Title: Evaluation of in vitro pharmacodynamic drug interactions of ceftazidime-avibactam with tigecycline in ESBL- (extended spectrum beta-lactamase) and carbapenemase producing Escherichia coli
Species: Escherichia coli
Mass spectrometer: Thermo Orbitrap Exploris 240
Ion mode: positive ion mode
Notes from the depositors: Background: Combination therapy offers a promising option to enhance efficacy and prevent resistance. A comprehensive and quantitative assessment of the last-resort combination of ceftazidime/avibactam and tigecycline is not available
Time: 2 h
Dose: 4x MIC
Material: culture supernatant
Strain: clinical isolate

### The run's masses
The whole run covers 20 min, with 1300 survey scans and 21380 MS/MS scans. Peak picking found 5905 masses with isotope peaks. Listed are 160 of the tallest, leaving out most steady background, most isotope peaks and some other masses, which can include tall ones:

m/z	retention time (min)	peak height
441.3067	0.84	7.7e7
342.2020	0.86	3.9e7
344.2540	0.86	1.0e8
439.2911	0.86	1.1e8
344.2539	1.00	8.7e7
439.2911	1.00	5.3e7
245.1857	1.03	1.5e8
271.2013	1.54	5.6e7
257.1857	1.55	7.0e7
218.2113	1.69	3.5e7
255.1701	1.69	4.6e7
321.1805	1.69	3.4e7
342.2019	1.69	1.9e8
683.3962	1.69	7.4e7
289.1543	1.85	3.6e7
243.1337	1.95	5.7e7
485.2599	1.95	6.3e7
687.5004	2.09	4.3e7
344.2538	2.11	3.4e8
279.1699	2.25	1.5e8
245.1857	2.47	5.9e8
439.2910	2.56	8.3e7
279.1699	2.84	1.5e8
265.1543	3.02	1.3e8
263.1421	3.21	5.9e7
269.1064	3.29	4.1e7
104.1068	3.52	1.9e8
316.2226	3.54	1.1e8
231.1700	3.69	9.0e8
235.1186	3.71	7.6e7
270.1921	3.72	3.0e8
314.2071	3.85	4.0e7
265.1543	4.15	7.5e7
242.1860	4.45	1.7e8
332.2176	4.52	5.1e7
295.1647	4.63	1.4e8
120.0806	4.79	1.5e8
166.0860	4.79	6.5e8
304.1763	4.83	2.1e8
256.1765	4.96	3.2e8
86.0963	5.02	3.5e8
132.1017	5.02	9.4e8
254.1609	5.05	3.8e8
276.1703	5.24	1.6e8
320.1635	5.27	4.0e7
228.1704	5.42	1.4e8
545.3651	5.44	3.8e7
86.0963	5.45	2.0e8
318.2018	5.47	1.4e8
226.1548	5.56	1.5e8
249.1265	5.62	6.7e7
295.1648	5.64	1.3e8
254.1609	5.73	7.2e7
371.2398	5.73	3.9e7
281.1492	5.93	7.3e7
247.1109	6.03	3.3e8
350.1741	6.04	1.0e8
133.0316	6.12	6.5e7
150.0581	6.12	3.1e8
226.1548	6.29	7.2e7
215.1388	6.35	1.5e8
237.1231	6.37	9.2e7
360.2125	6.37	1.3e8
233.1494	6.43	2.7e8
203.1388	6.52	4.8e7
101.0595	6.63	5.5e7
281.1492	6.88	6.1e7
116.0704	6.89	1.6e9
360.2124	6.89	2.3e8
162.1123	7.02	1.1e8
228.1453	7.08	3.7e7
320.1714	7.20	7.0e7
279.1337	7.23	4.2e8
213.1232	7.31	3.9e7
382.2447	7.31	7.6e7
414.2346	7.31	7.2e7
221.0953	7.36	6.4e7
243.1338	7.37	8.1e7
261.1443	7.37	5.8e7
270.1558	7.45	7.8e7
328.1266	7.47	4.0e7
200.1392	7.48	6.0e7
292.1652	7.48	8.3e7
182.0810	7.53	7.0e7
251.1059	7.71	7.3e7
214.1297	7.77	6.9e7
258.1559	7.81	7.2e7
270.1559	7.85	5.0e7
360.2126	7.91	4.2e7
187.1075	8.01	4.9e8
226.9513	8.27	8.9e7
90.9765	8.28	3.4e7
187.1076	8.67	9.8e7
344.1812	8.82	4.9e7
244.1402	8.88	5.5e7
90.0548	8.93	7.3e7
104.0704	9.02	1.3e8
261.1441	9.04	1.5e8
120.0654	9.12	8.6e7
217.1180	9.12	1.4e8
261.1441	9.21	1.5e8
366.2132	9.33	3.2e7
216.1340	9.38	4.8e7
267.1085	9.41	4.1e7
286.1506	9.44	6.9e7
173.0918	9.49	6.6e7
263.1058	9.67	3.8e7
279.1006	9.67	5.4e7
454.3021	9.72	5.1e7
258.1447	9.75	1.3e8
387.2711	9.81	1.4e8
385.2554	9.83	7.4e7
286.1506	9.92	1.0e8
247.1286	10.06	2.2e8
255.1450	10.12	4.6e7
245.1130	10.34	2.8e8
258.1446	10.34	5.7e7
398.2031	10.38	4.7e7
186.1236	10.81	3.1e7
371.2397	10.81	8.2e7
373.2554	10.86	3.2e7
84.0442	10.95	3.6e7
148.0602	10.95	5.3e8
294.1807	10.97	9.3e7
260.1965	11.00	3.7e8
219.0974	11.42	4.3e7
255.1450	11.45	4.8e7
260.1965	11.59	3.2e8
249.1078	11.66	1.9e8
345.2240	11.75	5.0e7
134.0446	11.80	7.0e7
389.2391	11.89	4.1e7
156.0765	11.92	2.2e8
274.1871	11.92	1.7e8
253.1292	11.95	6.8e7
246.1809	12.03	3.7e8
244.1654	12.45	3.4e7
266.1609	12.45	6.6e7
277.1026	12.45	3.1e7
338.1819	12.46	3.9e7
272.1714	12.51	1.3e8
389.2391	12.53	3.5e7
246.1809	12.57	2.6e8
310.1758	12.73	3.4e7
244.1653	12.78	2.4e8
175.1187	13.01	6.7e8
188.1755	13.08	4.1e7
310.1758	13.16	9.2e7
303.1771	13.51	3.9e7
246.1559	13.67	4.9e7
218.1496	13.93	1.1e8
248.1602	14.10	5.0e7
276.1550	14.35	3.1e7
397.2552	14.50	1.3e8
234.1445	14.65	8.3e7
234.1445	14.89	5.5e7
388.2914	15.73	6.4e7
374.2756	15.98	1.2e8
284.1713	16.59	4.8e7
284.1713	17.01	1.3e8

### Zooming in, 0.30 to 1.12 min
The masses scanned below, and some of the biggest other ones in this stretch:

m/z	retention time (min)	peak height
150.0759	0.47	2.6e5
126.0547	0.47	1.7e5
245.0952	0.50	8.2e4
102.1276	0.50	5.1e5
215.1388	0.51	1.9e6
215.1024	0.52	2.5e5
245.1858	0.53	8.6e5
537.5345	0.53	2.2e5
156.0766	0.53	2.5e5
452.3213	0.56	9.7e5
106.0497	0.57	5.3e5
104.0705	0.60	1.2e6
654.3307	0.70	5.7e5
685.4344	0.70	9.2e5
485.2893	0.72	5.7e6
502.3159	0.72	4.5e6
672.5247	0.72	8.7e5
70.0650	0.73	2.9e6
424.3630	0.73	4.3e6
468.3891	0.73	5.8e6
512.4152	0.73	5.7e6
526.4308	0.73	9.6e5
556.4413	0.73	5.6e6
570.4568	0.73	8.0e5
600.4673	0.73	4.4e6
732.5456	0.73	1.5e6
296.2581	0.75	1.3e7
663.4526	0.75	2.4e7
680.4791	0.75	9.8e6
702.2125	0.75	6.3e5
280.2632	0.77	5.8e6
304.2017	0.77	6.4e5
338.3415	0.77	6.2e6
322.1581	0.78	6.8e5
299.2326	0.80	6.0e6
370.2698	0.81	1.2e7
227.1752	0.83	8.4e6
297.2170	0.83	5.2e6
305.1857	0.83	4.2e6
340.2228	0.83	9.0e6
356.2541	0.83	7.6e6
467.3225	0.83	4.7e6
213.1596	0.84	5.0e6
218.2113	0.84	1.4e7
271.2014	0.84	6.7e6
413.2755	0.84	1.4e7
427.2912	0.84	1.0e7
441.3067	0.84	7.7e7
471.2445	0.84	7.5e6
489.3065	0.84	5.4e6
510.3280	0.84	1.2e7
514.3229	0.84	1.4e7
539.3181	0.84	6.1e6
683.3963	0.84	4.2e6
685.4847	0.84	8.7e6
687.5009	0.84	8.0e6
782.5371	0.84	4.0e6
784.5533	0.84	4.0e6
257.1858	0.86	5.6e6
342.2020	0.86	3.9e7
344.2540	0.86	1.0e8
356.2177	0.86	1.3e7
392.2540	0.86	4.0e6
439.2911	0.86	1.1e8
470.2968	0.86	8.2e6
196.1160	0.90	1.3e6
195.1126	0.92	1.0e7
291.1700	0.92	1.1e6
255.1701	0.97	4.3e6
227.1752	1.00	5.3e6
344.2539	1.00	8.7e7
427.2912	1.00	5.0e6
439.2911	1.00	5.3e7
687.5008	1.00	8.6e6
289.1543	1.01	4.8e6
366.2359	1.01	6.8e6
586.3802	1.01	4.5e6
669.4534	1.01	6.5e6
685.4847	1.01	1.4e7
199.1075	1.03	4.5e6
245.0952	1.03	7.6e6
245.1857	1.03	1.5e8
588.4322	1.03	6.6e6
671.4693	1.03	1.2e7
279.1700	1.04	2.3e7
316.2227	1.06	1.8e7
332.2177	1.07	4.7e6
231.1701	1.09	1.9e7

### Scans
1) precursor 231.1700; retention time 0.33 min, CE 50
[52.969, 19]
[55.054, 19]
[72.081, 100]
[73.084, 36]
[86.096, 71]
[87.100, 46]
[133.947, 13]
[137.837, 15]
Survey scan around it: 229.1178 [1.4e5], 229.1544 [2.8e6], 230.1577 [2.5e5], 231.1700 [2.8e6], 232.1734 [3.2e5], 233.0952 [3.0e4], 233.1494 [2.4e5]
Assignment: Ion C11H23N2O3+, likely [M+H]+ of C11H22N2O3; structure open. Confidence 0.98. Likely class: Carboxylic acids and derivatives.
Fragment ions:
86.096 = C5H12N+ (C6H11NO3 lost)
72.081 = C4H10N+ (C7H13NO3 lost)
55.054 = C4H7+ (C7H16N2O3 lost)
Possible structures for C11H22N2O3 [M+H]+ (probability):
Valylleucine, CC(C)CC(NC(=O)C(N)C(C)C)C(=O)O (13%)
ValylIsoleucine, CCC(C)C(NC(=O)C(N)C(C)C)C(=O)O (9%)
none of these (78%)

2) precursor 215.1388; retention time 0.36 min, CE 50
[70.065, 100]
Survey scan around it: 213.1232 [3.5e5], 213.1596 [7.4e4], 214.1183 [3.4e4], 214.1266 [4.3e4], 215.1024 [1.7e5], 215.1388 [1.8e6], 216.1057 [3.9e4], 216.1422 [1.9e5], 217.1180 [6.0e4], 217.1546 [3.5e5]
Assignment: [M+H]+ of C10H18N2O3; probably H-Pro-Val-OH, CC(C)C(NC(=O)C1CCCN1)C(=O)O or a near isomer. Confidence 0.78. Likely class: Carboxylic acids and derivatives.
Fragment ions:
70.065 = C4H8N+ (C6H11NO3 lost)

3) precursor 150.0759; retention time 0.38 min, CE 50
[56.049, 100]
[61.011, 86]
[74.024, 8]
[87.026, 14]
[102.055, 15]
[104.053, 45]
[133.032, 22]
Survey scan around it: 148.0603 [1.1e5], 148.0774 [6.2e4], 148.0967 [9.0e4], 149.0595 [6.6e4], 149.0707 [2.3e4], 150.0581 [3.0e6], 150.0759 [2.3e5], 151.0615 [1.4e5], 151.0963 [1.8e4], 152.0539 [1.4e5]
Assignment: Ion C5H12NO4+, likely [M+H]+ of C5H11NO4; structure open. Much of the strong signal is not assigned to this ion. The spectrum may be mixed.

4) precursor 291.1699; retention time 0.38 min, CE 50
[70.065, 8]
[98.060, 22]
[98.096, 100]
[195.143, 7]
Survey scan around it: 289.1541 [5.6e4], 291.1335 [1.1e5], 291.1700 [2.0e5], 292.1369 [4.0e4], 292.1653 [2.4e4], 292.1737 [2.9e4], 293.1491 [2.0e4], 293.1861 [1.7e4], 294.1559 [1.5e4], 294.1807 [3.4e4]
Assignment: [M+H]+ of C16H22N2O3; a weak lead is ethyl piperidinoacetylaminobenzoate, CCOC(=O)c1ccc(NC(=O)CN2CCCCC2)cc1 or something close to it. Confidence 0.52. Likely class: Benzene and substituted derivatives.
Fragment ions:
98.096 = C6H12N+ (C10H11NO3 lost)
98.060 = C5H8NO+ (C11H15NO2 lost)
70.065 = C4H8N+
Possible structures for C16H22N2O3 [M+H]+ (probability):
ethyl piperidinoacetylaminobenzoate, CCOC(=O)c1ccc(NC(=O)CN2CCCCC2)cc1 (38%)
CN1CCCCC1C(=O)NC(Cc1ccccc1)C(=O)O (5%)
none of these (57%)

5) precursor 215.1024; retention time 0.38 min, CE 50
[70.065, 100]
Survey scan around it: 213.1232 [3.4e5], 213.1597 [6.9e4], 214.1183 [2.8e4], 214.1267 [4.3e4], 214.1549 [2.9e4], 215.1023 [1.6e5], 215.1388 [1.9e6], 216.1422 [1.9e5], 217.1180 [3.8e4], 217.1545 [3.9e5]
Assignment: Ion C9H15N2O4+, likely [M+H]+ of C9H14N2O4; structure open. Confidence 0.88. Likely class: Carboxylic acids and derivatives. The spectrum may be mixed.
Fragment ions:
70.065 = C4H8N+ (C5H7NO4 lost)

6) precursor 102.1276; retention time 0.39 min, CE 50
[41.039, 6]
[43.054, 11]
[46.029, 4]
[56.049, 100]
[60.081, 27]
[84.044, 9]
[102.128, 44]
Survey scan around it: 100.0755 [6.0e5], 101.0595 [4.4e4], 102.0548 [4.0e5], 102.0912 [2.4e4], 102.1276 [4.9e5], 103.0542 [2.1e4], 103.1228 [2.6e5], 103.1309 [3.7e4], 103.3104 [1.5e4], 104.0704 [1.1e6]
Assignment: Composition C6H16N+; not identified further.

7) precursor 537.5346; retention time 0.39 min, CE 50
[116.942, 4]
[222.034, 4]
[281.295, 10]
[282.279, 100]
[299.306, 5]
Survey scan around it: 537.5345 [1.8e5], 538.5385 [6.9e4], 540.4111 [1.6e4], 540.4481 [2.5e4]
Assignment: [M+H]+ of C34H68N2O2; a weak lead is N-[2-(hexadecanoylamino)ethyl]hexadecanamide, CCCCCCCCCCCCCCCC(=O)NCCNC(=O)CCCCCCCCCCCCCCC or something close to it. Confidence 0.51. Likely class: Fatty Acyls.
Fragment ions:
299.306 = C18H39N2O+
282.279 = C18H36NO+
281.295 = C18H37N2+
Possible structures for C34H68N2O2 [M+H]+ (probability):
N-[2-(hexadecanoylamino)ethyl]hexadecanamide, CCCCCCCCCCCCCCCC(=O)NCCNC(=O)CCCCCCCCCCCCCCC (35%)
none of these (65%)

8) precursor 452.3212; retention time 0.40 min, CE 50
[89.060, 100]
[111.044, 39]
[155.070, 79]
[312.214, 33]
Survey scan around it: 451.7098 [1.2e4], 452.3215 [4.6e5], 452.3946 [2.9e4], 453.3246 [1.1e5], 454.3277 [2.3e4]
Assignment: Tentative composition C22H46NO8+. Confidence 0.64.
Fragment ions:
155.070 = C8H11O3+
111.044 = C6H7O2+
89.060 = C4H9O2+
Possible structures for C22H42O8 [M+NH4]+ (probability):
CCCCCCCCCCCC(=O)OCC(O)C1OCC(OCCO)C1OCCO (43%)
Bis[2-(2-butoxyethoxy)ethyl] hexandioate, CCCCOCCOCCOC(=O)CCCCC(=O)OCCOCCOCCCC (7%)
none of these (50%)

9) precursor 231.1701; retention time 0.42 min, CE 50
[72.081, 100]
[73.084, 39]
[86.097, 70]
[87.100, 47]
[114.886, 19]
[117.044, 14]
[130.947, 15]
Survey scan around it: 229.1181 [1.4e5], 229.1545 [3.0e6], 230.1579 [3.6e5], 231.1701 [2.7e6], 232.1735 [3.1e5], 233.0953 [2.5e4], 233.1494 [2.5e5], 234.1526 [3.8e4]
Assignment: Ion C11H23N2O3+, likely [M+H]+ of C11H22N2O3; structure open. Confidence 0.97. Likely class: Carboxylic acids and derivatives.
Fragment ions:
86.097 = C5H12N+ (C6H11NO3 lost)
72.081 = C4H10N+ (C7H13NO3 lost)
Possible structures for C11H22N2O3 [M+H]+ (probability):
Valylleucine, CC(C)CC(NC(=O)C(N)C(C)C)C(=O)O (13%)
ValylIsoleucine, CCC(C)C(NC(=O)C(N)C(C)C)C(=O)O (9%)
none of these (78%)

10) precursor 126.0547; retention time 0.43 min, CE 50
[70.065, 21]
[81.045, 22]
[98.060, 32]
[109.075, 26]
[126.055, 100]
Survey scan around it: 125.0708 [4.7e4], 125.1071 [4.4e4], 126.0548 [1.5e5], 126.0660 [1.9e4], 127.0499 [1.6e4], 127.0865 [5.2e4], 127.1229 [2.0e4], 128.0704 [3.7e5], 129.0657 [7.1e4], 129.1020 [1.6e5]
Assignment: Ion C6H8NO2+, likely [M+H]+ of C6H7NO2; structure open. Confidence 0.70.
Fragment ions:
126.055 = C6H8NO2+ (precursor)
98.060 = C5H8NO+ (CO lost)
70.065 = C4H8N+ (C2O2 lost)
Possible structures for C6H7NO2 [M+H]+ (probability):
1,4-dimethylpyrrole-2,3-dione, CC1=CN(C)C(=O)C1=O (7%)
2,3-dihydropyridin-6-yl formate, O=COC1=NCCC=C1 (4%)
none of these (89%)

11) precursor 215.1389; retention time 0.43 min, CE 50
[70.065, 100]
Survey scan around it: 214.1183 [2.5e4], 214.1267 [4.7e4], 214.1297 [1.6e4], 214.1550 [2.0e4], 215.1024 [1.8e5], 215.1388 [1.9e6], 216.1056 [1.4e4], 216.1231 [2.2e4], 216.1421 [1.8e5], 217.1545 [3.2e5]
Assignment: [M+H]+ of C10H18N2O3; probably H-Pro-Val-OH, CC(C)C(NC(=O)C1CCCN1)C(=O)O or a near isomer. Confidence 0.78. Likely class: Carboxylic acids and derivatives.
Fragment ions:
70.065 = C4H8N+ (C6H11NO3 lost)

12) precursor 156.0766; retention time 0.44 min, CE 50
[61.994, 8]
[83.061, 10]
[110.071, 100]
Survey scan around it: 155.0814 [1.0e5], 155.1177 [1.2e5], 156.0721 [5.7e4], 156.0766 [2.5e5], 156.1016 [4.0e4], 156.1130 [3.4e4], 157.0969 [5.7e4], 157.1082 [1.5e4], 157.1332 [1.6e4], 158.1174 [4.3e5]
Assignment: Ion C6H10N3O2+, likely [M+H]+ of C6H9N3O2; structure open. Confidence 0.86.
Fragment ions:
110.071 = C5H8N3+ (CH2O2 lost)
83.061 = C4H7N2+ (C2H3NO2 lost)
Possible structures for C6H9N3O2 [M+H]+ (probability):
histidine, NC(Cc1c[nH]cn1)C(=O)O (37%)
none of these (63%)

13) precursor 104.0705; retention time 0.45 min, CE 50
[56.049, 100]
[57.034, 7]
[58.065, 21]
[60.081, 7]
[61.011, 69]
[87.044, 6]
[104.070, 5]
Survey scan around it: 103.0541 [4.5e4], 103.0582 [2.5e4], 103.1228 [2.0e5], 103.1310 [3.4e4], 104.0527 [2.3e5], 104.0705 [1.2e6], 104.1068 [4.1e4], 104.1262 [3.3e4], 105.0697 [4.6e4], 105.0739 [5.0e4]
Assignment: Ion C4H10NO2+, likely [M+H]+ of C4H9NO2; structure open. Confidence 0.86.
Fragment ions:
104.070 = C4H10NO2+ (precursor)
87.044 = C4H7O2+ (NH3 lost)
60.081 = C3H10N+ (CO2 lost)
58.065 = C3H8N+ (CH2O2 lost)
57.034 = C3H5O+ (CH5NO lost)
56.049 = C3H6N+ (CH4O2 lost)
Possible structures for C4H9NO2 [M+H]+ (probability):
(3-aminooxetan-3-yl)methanol, NC1(CO)COC1 (11%)
none of these (89%)

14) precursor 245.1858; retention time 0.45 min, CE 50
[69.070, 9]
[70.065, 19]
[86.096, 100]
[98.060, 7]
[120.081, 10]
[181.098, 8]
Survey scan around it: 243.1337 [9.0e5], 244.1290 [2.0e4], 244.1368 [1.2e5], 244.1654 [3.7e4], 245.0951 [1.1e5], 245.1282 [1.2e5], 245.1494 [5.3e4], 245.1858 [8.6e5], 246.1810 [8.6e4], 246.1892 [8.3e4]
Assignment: [M+H]+ of C12H24N2O3; a weak lead is H-Leu-Ile-OH, CCC(C)C(NC(=O)C(N)CC(C)C)C(=O)O or something close to it. Confidence 0.56. Likely class: Carboxylic acids and derivatives.
Fragment ions:
120.081 = C8H10N+
98.060 = C5H8NO+ (C7H17NO2 lost)
86.096 = C5H12N+ (C7H13NO3 lost)
70.065 = C4H8N+ (C8H17NO3 lost)
69.070 = C5H9+ (C7H16N2O3 lost)

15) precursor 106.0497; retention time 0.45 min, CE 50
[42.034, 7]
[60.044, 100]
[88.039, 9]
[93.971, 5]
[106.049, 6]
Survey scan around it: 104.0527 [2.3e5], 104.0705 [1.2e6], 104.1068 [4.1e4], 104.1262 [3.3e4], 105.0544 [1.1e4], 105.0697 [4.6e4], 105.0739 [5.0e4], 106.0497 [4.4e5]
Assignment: [M+H]+ of C3H7NO3; a weak lead is SERINE, NC(CO)C(=O)O or something close to it. Confidence 0.53. Likely class: Carboxylic acids and derivatives.
Fragment ions:
106.049 = C3H8NO3+ (precursor)
88.039 = C3H6NO2+ (H2O lost)
60.044 = C2H6NO+ (CH2O2 lost)
42.034 = C2H4N+ (CH2O2 + H2O lost)
Possible structures for C3H7NO3 [M+H]+ (probability):
SERINE, NC(CO)C(=O)O (42%)
none of these (58%)

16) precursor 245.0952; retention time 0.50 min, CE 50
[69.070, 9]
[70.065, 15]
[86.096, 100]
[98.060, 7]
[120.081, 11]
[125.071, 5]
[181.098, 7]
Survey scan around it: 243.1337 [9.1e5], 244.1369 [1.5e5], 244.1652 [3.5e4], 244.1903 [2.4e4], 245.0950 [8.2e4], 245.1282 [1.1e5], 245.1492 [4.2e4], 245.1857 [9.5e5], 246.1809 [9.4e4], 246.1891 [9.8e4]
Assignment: Ion C10H17N2O3S+, likely [M+H]+ of C10H16N2O3S; structure open. Confidence 0.75. Likely class: Carboxylic acids and derivatives. The spectrum may be mixed.
Fragment ions:
125.071 = C6H9N2O+ (C4H8O2S lost)
120.081 = C8H10N+ (C2H7NO3S lost)
98.060 = C5H8NO+ (C5H9NO2S lost)
86.096 = C5H12N+ (C5H5NO3S lost)
70.065 = C4H8N+ (C6H9NO3S lost)
69.070 = C5H9+ (C5H8N2O3S lost)
Possible structures for C10H16N2O3S [M+H]+ (probability):
Cyclo(L-Pro-OMet), C[S+]([O-])CCC1NC(=O)C2CCCN2C1=O (15%)
none of these (85%)

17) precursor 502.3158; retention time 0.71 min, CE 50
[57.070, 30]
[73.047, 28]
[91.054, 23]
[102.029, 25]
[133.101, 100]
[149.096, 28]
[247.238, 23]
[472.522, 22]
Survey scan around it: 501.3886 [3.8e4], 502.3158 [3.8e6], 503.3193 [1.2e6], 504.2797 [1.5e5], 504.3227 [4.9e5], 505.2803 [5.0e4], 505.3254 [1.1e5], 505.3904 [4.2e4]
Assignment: Tentatively CCCc1ccc(C2OC(C(O)CO)C3OC(c4ccc(CCC)cc4)OC(CCC)C3O2)cc1 (C29H40O6, [M+NH4]+). Confidence 0.57.
Fragment ions:
149.096 = C10H13O+
133.101 = C10H13+
91.054 = C7H7+
57.070 = C4H9+
Possible structures for C29H40O6 [M+NH4]+ (probability):
CCCc1ccc(C2OC(C(O)CO)C3OC(c4ccc(CCC)cc4)OC(CCC)C3O2)cc1 (57%)
none of these (43%)

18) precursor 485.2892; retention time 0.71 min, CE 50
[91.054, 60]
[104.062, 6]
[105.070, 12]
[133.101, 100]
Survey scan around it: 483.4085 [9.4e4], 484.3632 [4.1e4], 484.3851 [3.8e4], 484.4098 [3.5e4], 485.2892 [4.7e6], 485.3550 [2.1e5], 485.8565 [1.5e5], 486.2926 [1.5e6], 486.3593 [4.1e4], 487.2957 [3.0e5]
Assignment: Comes out with scan 17, and the two masses fit one molecule, C29H40O6, as [M+NH4]+ there and [M+H]+ here. [M+H]+ of C29H40O6, probably CCCc1ccc(C2OC(C(O)CO)C3OC(c4ccc(CCC)cc4)OC(CCC)C3O2)cc1. Confidence 0.87. Likely class: Benzene and substituted derivatives.
Fragment ions:
133.101 = C10H13+
105.070 = C8H9+
91.054 = C7H7+ benzyl/tropylium
Possible structures for C29H40O6 [M+H]+ (probability):
CCCc1ccc(C2OC(C(O)CO)C3OC(c4ccc(CCC)cc4)OC(CCC)C3O2)cc1 (87%)
none of these (13%)

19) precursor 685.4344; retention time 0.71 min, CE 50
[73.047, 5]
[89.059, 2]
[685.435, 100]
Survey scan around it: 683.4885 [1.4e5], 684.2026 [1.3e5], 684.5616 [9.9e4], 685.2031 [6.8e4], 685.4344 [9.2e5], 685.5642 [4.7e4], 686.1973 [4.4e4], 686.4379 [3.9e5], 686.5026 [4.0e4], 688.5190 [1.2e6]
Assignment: Composition C42H63NaO4P+; not identified further. This ion alone may not settle the call.

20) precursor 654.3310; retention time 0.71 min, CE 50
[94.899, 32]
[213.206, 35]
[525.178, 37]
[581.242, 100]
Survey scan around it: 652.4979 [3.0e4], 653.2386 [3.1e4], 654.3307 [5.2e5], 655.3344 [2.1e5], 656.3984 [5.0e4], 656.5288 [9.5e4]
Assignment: Tentatively CC(C)(C)c1ccc(OP2(=O)OCC3(CO2)COP(=O)(Oc2ccc(C(C)(C)C)cc2C(C)(C)C)OC3)c(C(C)(C)C)c1 (C33H50O8P2, [M+NH4]+). This scan alone may not settle the call. Confidence 0.66.
Fragment ions:
581.242 = C29H43O8P2+ (C4H11N lost)
525.178 = C25H35O8P2+ (C8H19N lost)
Possible structures for C33H50O8P2 [M+NH4]+ (probability):
CC(C)(C)c1ccc(OP2(=O)OCC3(CO2)COP(=O)(Oc2ccc(C(C)(C)C)cc2C(C)(C)C)OC3)c(C(C)(C)C)c1 (66%)
none of these (34%)

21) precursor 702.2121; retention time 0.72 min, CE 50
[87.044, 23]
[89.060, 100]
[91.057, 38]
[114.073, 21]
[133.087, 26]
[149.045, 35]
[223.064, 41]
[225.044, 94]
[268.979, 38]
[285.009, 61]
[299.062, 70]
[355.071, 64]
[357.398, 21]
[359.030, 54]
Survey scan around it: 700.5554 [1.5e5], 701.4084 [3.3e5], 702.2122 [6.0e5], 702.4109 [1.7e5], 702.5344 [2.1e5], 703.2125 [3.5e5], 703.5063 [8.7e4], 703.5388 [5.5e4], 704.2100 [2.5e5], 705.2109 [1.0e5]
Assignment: Reads as siloxane background ion. Confidence 0.95.

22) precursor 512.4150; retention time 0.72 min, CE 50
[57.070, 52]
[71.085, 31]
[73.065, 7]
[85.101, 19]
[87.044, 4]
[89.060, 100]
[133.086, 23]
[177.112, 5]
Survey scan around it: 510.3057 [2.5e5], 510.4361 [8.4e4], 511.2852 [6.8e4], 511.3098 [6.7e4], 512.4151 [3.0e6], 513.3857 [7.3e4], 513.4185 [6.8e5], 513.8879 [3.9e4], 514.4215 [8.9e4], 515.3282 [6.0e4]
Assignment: [M+NH4]+ of C26H54O8; a weak lead is Dodecylheptaglycol, CCCCCCCCCCCCOCCOCCOCCOCCOCCOCCOCCO or something close to it. Confidence 0.53. Likely class: Organooxygen compounds.
Fragment ions:
177.112 = C8H17O4+
133.086 = C6H13O3+
89.060 = C4H9O2+
87.044 = C4H7O2+
85.101 = C6H13+
73.065 = C4H9O+
71.085 = C5H11+
57.070 = C4H9+

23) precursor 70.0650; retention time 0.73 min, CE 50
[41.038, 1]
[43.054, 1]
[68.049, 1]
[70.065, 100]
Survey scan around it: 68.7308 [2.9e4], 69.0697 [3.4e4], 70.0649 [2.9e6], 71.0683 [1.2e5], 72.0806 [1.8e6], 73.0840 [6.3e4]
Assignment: Composition C4H8N+; not identified further. Possibly formed in the source. Confidence 0.99.
Fragment ions:
70.065 = C4H8N+ (precursor)
43.054 = C3H7+ (HCN lost)
41.038 = C3H5+ (CH3N lost)

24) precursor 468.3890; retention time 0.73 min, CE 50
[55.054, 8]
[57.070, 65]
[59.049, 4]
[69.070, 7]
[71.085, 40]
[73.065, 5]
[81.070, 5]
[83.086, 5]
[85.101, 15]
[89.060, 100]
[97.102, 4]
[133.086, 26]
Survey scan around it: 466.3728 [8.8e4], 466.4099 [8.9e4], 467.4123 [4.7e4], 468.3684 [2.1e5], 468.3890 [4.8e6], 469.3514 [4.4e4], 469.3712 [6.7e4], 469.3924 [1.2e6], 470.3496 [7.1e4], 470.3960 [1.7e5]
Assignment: [M+NH4]+ of C24H50O7; a weak lead is Hexaethylene glycol monododecyl ether, CCCCCCCCCCCCOCCOCCOCCOCCOCCOCCO or something close to it. Confidence 0.55. Likely class: Organooxygen compounds.
Fragment ions:
97.102 = C7H13+
85.101 = C6H13+
83.086 = C6H11+
81.070 = C6H9+
73.065 = C4H9O+
71.085 = C5H11+
69.070 = C5H9+
59.049 = C3H7O+
57.070 = C4H9+
55.054 = C4H7+

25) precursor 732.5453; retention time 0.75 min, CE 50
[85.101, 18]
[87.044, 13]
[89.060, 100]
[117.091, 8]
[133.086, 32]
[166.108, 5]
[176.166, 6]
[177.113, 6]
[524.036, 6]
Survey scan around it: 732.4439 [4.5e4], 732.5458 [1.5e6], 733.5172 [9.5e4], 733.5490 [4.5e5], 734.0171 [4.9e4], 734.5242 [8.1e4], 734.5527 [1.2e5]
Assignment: [M+NH4]+ of C36H74O13; a weak lead is CCCCCCCCCCCCOCCOCCOCCOCCOCCOCCOCCOCCOCCOCCOCCOCCO or something close to it. Confidence 0.53. Likely class: Organooxygen compounds.
Fragment ions:
177.113 = C8H17O4+
166.108 = C6H16NO4+
133.086 = C6H13O3+
117.091 = C6H13O2+
89.060 = C4H9O2+
87.044 = C4H7O2+
85.101 = C6H13+

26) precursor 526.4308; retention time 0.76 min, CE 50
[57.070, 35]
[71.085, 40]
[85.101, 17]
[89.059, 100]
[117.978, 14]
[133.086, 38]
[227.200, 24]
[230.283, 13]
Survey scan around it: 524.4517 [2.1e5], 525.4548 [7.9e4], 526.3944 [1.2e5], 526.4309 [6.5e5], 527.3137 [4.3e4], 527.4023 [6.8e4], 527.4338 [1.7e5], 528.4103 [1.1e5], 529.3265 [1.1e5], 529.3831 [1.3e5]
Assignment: [M+NH4]+ of C27H56O8; a weak lead is CCCCCCCCCCCCCOCCOCCOCCOCCOCCOCCOCCO or something close to it. Confidence 0.67. Likely class: Organooxygen compounds.
Fragment ions:
227.200 = C14H27O2+
85.101 = C6H13+
71.085 = C5H11+
57.070 = C4H9+

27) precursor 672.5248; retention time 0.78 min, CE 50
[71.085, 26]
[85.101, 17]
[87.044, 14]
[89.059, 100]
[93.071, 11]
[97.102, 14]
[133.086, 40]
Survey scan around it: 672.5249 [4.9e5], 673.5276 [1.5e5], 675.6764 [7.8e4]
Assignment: [M+NH4]+ of C34H70O11; a weak lead is CCCCCCCCCCCCCCOCCOCCOCCOCCOCCOCCOCCOCCOCCOCCO or something close to it. Confidence 0.58. Likely class: Organooxygen compounds.
Fragment ions:
133.086 = C6H13O3+
97.102 = C7H13+
89.059 = C4H9O2+
87.044 = C4H7O2+
85.101 = C6H13+
71.085 = C5H11+

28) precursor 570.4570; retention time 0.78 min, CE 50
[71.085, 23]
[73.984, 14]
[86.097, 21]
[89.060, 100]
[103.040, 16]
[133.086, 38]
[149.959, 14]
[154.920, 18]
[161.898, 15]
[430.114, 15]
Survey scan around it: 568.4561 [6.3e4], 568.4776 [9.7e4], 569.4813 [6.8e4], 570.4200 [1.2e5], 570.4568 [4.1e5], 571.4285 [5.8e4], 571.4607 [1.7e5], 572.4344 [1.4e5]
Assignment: Tentative composition C29H64NO9+. Confidence 0.57.
Fragment ions:
133.086 = C6H13O3+
103.040 = C4H7O3+
89.060 = C4H9O2+
71.085 = C5H11+

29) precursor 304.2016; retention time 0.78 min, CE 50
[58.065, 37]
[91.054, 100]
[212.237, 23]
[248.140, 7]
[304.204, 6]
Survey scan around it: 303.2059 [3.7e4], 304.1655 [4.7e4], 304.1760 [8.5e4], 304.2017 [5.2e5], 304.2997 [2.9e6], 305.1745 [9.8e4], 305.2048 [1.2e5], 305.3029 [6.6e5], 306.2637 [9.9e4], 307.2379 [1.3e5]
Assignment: Ion C17H26N3O2+, likely [M+H]+ of C17H25N3O2; structure open. Confidence 0.71. The spectrum may be mixed.
Fragment ions:
304.204 = C17H26N3O2+ (precursor)
248.140 = C13H18N3O2+ (C4H8 lost)
91.054 = C7H7+
58.065 = C3H8N+

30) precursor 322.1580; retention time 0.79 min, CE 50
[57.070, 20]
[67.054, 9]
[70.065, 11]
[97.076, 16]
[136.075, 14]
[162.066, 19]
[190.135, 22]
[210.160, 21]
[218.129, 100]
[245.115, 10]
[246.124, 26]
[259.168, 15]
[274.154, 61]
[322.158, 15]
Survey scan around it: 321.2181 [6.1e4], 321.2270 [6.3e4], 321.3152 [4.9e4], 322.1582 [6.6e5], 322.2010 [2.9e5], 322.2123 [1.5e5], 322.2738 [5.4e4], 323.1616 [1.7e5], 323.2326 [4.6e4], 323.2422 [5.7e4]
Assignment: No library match. Candidate ion formulas, none certain: C16H24N3O2S+ 0.50. Precursor loses CH4S to 274.154. Small ions: 136.075 C8H10NO+, 97.076 C5H9N2+, 70.065 C4H8N+, 67.054 C5H7+, 57.070 C4H9+.

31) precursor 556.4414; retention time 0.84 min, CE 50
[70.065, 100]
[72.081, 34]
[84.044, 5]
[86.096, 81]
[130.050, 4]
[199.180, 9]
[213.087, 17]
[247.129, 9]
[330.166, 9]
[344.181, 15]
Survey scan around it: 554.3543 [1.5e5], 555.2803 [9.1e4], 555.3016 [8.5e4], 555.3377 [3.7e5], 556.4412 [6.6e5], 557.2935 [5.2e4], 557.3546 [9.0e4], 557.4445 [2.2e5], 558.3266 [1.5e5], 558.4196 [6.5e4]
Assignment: Composition C28H62NO9+; not identified further. Confidence 0.95. Likely class: Organooxygen compounds. This scan alone may not settle the call.

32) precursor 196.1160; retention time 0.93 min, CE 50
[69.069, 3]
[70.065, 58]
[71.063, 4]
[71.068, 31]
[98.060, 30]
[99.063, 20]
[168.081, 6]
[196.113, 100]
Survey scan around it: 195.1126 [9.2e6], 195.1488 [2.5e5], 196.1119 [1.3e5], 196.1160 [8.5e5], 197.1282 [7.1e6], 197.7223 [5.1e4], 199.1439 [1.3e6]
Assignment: Ion C10H15N2O2+, likely [M+H]+ of C10H14N2O2; structure open. What was isolated is the M+1 isotope of that ion. Confidence 0.85.

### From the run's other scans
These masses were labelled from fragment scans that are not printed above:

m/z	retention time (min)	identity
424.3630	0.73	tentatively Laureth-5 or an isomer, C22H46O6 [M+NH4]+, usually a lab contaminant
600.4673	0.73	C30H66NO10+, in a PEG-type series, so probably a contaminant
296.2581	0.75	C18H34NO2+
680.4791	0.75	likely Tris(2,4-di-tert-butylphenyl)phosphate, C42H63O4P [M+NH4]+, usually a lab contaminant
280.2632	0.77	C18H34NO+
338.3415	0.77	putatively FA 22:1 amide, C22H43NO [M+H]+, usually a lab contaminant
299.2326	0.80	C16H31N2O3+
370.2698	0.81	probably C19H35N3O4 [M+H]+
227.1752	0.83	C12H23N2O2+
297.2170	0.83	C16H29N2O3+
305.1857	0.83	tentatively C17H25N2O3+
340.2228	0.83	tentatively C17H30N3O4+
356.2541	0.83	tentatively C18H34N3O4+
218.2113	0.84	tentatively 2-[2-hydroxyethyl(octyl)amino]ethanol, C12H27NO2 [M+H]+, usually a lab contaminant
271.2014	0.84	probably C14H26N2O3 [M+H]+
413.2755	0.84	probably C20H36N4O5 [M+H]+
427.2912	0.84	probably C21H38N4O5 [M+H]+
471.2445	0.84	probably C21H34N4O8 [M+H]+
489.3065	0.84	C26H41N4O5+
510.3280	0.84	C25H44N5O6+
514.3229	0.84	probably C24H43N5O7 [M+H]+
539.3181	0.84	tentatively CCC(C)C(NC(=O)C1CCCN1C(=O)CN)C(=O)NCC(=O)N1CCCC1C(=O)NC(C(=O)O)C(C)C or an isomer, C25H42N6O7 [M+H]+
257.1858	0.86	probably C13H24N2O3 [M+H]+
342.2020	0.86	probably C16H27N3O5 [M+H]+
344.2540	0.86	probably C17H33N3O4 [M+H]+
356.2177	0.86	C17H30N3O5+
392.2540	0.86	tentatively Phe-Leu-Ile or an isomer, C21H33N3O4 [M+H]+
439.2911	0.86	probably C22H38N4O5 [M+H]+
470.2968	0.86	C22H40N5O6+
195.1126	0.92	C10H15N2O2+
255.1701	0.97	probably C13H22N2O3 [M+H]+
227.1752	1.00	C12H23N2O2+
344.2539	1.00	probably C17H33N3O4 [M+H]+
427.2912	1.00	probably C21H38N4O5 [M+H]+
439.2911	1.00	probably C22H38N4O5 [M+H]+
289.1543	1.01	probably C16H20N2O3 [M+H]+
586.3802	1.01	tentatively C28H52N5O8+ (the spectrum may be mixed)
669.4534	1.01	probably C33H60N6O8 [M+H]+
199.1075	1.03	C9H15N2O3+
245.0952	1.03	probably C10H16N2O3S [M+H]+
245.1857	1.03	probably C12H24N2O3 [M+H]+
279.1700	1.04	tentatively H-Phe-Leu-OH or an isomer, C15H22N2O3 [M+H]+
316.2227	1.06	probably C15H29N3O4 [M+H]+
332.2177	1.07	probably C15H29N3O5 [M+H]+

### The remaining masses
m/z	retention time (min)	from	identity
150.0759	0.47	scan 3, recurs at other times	probably C5H11NO4 [M+H]+ (the spectrum may be mixed) (perhaps background, or a peak's tail)
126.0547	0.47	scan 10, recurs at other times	probably C6H7NO2 [M+H]+ (perhaps background, or a peak's tail)
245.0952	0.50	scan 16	probably C10H16N2O3S [M+H]+ (the spectrum may be mixed)
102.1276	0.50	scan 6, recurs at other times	probably C6H16N+ (perhaps background, or a peak's tail)
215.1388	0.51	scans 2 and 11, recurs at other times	likely H-Pro-Val-OH or an isomer, C10H18N2O3 [M+H]+ (perhaps background, or a peak's tail)
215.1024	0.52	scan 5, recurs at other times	probably C9H14N2O4 [M+H]+ (the spectrum may be mixed) (perhaps background, or a peak's tail)
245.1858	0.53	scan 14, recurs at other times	tentatively H-Leu-Ile-OH or an isomer, C12H24N2O3 [M+H]+ (perhaps background, or a peak's tail)
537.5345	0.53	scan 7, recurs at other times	tentatively N-[2-(hexadecanoylamino)ethyl]hexadecanamide or an isomer, C34H68N2O2 [M+H]+, usually a lab contaminant (perhaps background, or a peak's tail)
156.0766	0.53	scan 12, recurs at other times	probably C6H9N3O2 [M+H]+ (perhaps background, or a peak's tail)
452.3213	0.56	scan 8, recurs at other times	tentatively C22H46NO8+ (perhaps background, or a peak's tail)
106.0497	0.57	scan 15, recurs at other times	tentatively SERINE or an isomer, C3H7NO3 [M+H]+ (perhaps background, or a peak's tail)
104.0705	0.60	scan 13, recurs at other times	probably C4H9NO2 [M+H]+ (perhaps background, or a peak's tail)
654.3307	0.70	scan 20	tentatively CC(C)(C)c1ccc(OP2(=O)OCC3(CO2)COP(=O)(Oc2ccc(C(C)(C)C)cc2C(C)(C)C)OC3)c(C(C)(C)C)c1, C33H50O8P2 [M+NH4]+, usually a lab contaminant
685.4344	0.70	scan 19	probably C42H63NaO4P+
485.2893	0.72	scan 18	likely CCCc1ccc(C2OC(C(O)CO)C3OC(c4ccc(CCC)cc4)OC(CCC)C3O2)cc1, C29H40O6 [M+H]+
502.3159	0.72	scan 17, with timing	probably [M+NH4]+ of the molecule that gives 485.2893 (C29H40O6)
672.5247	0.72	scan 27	tentatively CCCCCCCCCCCCCCOCCOCCOCCOCCOCCOCCOCCOCCOCCOCCO or an isomer, C34H70O11 [M+NH4]+, usually a lab contaminant
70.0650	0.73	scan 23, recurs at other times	C4H8N+ (perhaps background, or a peak's tail)
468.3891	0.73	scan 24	tentatively Hexaethylene glycol monododecyl ether or an isomer, C24H50O7 [M+NH4]+, usually a lab contaminant
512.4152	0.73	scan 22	tentatively Dodecylheptaglycol or an isomer, C26H54O8 [M+NH4]+, usually a lab contaminant
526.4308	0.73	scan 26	tentatively CCCCCCCCCCCCCOCCOCCOCCOCCOCCOCCOCCO or an isomer, C27H56O8 [M+NH4]+, usually a lab contaminant
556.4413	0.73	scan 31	probably C28H62NO9+, in a PEG-type series, so probably a contaminant
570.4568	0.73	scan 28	tentatively C29H64NO9+
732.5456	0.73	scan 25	tentatively CCCCCCCCCCCCOCCOCCOCCOCCOCCOCCOCCOCCOCCOCCOCCOCCO or an isomer, C36H74O13 [M+NH4]+, usually a lab contaminant
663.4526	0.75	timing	probably [M+H]+ of the molecule that gives 680.4791 (likely Tris(2,4-di-tert-butylphenyl)phosphate), usually a lab contaminant
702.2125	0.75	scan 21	probably a siloxane background ion
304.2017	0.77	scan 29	probably C17H25N3O2 [M+H]+ (the spectrum may be mixed)
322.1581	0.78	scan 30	not assigned
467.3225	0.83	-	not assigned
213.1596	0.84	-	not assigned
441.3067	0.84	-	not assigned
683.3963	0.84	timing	probably [2M+H]+ of the molecule that gives 342.2020 (C16H27N3O5)
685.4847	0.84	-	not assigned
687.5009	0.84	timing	probably [2M+H]+ of the molecule that gives 344.2540 (C17H33N3O4)
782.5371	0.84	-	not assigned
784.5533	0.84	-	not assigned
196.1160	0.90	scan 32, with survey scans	probably an isotope peak of 195.1126
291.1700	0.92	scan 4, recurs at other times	tentatively ethyl piperidinoacetylaminobenzoate or an isomer, C16H22N2O3 [M+H]+ (perhaps background, or a peak's tail)
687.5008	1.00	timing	probably [2M+H]+ of the molecule that gives 344.2539 (C17H33N3O4)
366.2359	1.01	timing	probably [M+Na]+ of the molecule that gives 344.2539 (C17H33N3O4)
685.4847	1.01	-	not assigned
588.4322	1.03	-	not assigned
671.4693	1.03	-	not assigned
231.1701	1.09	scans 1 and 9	probably C11H22N2O3 [M+H]+

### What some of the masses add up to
- At 0.72 min, 2 masses probably come from one molecule, likely CCCc1ccc(C2OC(C(O)CO)C3OC(c4ccc(CCC)cc4)OC(CCC)C3O2)cc1 (C29H40O6): 485.2893 [M+H]+ and 502.3159 [M+NH4]+.
- At 0.75 min, 2 masses probably come from one molecule, likely Tris(2,4-di-tert-butylphenyl)phosphate (C42H63O4P), usually a lab contaminant: 680.4791 [M+NH4]+ and 663.4526 [M+H]+.
- At 0.86 min, 2 masses probably come from one molecule, C17H33N3O4: 344.2540 [M+H]+ and 687.5009 [2M+H]+.
- At 0.86 min, 2 masses probably come from one molecule, C16H27N3O5: 342.2020 [M+H]+ and 683.3963 [2M+H]+.
- At 1.00 min, 3 masses probably come from one molecule, C17H33N3O4: 344.2539 [M+H]+, 366.2359 [M+Na]+ and 687.5008 [2M+H]+.